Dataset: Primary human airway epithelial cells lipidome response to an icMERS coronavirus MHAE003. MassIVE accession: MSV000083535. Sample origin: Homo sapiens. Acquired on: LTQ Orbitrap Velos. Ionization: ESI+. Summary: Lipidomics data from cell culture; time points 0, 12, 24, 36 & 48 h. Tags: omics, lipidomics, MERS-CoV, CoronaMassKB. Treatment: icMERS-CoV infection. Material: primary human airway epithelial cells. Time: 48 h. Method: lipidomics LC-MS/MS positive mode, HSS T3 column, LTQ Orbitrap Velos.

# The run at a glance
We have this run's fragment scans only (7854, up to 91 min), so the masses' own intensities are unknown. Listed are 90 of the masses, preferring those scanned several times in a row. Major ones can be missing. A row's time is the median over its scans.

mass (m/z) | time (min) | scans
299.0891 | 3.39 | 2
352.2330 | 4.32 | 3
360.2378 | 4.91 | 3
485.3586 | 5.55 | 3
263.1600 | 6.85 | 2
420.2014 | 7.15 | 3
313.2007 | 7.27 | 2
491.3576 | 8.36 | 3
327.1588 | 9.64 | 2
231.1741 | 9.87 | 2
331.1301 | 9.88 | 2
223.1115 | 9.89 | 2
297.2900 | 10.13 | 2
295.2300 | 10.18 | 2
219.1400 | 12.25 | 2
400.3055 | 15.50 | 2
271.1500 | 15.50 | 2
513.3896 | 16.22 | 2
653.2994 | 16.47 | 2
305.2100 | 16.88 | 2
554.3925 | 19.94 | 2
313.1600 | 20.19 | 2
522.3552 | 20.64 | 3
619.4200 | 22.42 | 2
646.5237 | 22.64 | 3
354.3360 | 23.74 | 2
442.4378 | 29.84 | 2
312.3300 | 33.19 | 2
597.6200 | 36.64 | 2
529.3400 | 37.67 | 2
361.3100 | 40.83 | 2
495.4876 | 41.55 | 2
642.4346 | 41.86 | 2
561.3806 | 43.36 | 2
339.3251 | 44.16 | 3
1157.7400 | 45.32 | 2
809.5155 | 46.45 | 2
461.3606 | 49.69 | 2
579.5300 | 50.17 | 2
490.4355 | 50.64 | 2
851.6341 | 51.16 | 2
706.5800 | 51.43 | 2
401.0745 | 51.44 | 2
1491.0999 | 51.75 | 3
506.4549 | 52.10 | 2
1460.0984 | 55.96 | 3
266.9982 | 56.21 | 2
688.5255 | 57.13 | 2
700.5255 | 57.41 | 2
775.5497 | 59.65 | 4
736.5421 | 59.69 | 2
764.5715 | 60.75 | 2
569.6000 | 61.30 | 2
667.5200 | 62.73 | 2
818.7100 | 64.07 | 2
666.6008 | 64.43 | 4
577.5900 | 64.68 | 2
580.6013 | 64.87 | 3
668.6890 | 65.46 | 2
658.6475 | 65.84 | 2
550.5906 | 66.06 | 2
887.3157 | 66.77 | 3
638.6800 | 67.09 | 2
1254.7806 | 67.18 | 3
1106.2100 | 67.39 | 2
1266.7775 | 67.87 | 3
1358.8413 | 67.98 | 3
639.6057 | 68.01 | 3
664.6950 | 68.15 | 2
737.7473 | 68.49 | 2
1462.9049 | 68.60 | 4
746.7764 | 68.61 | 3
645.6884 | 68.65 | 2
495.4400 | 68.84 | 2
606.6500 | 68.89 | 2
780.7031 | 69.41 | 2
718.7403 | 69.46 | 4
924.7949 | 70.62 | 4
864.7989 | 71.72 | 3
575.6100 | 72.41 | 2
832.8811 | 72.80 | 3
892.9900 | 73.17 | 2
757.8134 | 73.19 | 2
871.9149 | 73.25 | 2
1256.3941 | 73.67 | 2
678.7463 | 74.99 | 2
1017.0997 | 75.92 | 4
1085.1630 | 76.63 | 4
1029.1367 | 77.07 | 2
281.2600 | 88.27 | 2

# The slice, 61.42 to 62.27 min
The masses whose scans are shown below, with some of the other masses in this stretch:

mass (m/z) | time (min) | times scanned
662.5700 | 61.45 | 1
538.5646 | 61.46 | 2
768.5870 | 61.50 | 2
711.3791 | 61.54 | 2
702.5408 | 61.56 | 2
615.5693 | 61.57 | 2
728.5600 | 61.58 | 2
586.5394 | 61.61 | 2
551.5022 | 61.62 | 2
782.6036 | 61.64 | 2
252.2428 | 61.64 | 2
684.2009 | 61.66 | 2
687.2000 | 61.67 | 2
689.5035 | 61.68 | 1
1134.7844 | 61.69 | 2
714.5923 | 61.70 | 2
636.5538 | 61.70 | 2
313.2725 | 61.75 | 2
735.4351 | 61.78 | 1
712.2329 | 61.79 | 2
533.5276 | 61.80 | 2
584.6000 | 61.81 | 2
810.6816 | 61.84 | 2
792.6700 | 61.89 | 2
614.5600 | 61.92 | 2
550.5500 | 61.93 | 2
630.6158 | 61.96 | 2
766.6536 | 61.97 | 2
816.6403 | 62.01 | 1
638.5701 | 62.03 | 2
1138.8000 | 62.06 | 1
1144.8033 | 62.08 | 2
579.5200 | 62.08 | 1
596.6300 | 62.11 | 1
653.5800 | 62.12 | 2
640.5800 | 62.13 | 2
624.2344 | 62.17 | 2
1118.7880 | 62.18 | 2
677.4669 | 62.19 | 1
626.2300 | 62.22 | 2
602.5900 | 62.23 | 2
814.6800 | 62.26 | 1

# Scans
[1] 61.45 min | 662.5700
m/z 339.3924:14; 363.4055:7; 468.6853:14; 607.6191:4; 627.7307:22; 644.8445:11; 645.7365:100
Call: The ion is C41H76NO5+. A better scan would help confirm this. Much of the strong signal is not assigned to this ion.

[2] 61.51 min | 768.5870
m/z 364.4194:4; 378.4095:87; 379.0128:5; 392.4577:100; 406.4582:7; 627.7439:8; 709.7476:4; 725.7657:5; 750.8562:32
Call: Best ion formula, uncertain: C44H83NO7P+. Much of the strong signal is not assigned to this ion.

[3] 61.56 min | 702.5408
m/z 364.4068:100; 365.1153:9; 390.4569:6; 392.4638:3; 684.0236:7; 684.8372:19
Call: The ion is C39H77NO7P+. A better scan would help confirm this. (p = 0.97)

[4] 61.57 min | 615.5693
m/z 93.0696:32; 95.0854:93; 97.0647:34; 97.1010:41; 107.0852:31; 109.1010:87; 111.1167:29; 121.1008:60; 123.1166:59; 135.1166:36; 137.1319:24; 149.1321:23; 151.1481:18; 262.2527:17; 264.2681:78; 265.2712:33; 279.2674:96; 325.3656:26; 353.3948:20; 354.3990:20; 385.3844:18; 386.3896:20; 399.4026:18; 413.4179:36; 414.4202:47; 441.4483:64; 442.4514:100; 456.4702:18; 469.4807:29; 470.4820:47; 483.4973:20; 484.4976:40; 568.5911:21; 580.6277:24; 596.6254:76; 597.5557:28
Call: Best ion formula, uncertain: C41H75O3+. (p = 0.51).
Fragment ions:
  93.0696 = C7H9+
  95.0854 = C7H11+
  97.0647 = C6H9O+
  97.1010 = C7H13+
  107.0852 = C8H11+
  109.1010 = C8H13+
  111.1167 = C8H15+
  121.1008 = C9H13+
  123.1166 = C9H15+
  135.1166 = C10H15+
  137.1319 = C10H17+
  149.1321 = C11H17+
  151.1481 = C11H19+
  279.2674 = C19H35O+
  385.3844 = C28H49+
  386.3896 = C28H50+•
  414.4202 = C30H54+•
  442.4514 = C32H58+•
  456.4702 = C33H60+•
  470.4820 = C34H62+•
  484.4976 = C35H64+•
  597.5557 = C41H73O2+
Structure candidates for C41H74O3 [M+H]+, most likely first:
  CCCCCC=CCC=CCCCCCCCCC1(CCCCCCCCC=CCC=CCCCCC)OCC(CCO)O1: 38%
  not listed: 62%

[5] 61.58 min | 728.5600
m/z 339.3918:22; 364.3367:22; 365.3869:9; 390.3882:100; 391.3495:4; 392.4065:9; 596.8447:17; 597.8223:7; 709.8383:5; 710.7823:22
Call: The ion is C41H79NO7P+. A better scan would help confirm this.

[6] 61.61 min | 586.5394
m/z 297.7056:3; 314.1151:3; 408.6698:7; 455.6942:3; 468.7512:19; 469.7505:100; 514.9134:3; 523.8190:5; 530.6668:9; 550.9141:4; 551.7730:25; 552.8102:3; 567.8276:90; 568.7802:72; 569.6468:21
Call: Best ion formula, uncertain: C35H72NO5+. A better scan would help confirm this. Much of the strong signal is not assigned to this ion.

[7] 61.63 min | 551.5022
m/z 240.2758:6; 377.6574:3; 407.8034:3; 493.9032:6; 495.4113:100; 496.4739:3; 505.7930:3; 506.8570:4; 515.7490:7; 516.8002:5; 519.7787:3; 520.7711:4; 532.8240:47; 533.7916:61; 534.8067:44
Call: The ion is C35H67O4+. A better scan would help confirm this.

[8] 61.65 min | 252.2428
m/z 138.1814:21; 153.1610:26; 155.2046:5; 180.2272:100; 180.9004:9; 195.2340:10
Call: The ion is C15H30N3+. A better scan would help confirm this. Much of the strong signal is not assigned to this ion.

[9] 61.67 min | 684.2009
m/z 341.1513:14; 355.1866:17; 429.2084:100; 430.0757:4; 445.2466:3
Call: Reads as siloxane background ion. A better scan would help confirm this. (p = 0.93)

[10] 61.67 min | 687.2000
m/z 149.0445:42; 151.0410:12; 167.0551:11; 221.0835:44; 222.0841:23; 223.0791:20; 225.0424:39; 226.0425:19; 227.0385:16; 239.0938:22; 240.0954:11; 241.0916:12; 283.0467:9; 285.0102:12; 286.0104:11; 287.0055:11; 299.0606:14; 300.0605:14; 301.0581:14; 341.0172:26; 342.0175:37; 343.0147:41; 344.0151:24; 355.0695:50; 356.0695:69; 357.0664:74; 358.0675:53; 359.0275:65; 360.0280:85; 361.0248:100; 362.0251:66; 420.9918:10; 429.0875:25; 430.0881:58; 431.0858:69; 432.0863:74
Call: Reads as siloxane background ion. A better scan would help confirm this. (p = 0.93)

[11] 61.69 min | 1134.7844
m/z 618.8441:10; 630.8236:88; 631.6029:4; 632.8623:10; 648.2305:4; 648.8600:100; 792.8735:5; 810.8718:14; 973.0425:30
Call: The ion is C60H112NO18+. A better scan would help confirm this. Much of the strong signal is not assigned to this ion.

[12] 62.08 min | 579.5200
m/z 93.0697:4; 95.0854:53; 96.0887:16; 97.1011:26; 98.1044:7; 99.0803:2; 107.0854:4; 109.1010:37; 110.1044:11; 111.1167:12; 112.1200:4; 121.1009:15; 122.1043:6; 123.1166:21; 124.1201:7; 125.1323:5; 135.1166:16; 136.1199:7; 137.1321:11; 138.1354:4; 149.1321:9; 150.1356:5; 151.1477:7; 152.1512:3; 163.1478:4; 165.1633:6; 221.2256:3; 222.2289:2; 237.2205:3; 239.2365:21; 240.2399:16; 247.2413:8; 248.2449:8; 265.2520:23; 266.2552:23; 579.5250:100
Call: Low-mass fragments fit 165.1633 C12H21+, 163.1478 C12H19+, 151.1477 C11H19+, 149.1321 C11H17+, 137.1321 C10H17+, 135.1166 C10H15+, 125.1323 C9H17+, 123.1166 C9H15+, 121.1009 C9H13+, 111.1167 C8H15+, 109.1010 C8H13+, 107.0854 C8H11+, 97.1011 C7H13+, 95.0854 C7H11+, 93.0697 C7H9+.

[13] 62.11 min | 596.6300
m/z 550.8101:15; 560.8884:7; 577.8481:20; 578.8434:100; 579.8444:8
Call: Reads as inorganic or metal-containing ion. A better scan would help confirm this. (p = 0.78)

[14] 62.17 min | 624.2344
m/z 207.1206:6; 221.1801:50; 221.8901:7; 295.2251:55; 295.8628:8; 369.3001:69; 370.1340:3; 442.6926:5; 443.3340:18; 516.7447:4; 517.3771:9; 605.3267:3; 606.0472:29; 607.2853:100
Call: Reads as siloxane background ion. A better scan would help confirm this. (p = 0.93)

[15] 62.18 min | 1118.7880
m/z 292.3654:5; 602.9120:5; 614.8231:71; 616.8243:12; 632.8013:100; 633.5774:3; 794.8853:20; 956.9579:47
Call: The ion is C60H112NO17+. A better scan would help confirm this. Much of the strong signal is not assigned to this ion.

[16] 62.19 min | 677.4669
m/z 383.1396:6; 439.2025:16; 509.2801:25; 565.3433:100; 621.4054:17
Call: Best ion formula, uncertain: C43H66O4P+. (p = 0.52).
Fragment ions:
  383.1396 = C22H24O4P+
  439.2025 = C26H32O4P+
  509.2801 = C31H42O4P+
  565.3433 = C35H50O4P+
  621.4054 = C39H58O4P+

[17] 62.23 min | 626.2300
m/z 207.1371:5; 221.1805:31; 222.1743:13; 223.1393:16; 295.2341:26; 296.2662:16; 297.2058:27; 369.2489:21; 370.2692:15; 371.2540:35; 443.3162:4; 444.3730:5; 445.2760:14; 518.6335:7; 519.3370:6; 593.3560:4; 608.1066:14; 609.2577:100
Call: Reads as siloxane background ion. A better scan would help confirm this. (p = 0.93)

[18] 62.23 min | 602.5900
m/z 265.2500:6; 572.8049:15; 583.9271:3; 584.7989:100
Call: Reads as inorganic or metal-containing ion. A better scan would help confirm this. (p = 0.78)

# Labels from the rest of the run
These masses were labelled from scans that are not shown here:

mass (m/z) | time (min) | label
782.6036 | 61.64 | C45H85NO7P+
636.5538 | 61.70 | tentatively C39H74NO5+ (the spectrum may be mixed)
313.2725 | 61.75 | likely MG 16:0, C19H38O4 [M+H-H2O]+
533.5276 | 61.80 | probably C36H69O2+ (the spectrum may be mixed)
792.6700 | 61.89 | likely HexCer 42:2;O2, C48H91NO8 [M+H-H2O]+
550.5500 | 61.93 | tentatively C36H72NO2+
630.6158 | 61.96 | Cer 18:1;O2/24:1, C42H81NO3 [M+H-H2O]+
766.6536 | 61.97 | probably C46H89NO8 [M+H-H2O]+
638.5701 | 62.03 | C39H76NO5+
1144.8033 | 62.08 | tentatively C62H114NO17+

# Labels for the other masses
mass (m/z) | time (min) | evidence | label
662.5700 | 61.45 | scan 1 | probably C41H76NO5+ (the spectrum may be mixed)
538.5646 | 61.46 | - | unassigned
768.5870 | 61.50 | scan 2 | tentatively C44H83NO7P+ (the spectrum may be mixed)
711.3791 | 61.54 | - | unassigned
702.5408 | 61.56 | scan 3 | probably C39H77NO7P+
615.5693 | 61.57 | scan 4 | tentatively C41H75O3+
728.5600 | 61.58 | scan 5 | probably C41H79NO7P+
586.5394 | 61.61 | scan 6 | tentatively C35H72NO5+ (the spectrum may be mixed)
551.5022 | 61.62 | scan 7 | probably C35H67O4+
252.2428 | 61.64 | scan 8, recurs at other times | probably C15H30N3+ (the spectrum may be mixed) (perhaps background, or a peak's tail)
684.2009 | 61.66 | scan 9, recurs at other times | probably a siloxane background ion (perhaps background, or a peak's tail)
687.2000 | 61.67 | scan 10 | probably a siloxane background ion
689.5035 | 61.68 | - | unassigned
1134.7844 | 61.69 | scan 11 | probably C60H112NO18+ (the spectrum may be mixed)
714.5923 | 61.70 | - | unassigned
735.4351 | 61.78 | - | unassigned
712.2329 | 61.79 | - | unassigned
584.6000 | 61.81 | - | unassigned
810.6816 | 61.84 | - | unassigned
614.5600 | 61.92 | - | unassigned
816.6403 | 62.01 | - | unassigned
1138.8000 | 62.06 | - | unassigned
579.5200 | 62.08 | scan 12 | unassigned
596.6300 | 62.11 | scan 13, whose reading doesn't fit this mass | unassigned
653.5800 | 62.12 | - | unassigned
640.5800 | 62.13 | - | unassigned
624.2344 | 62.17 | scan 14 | probably a siloxane background ion
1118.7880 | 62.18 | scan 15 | probably C60H112NO17+ (the spectrum may be mixed)
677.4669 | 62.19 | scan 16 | tentatively C43H66O4P+
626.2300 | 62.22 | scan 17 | probably a siloxane background ion
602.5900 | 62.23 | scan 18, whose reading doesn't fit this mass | unassigned
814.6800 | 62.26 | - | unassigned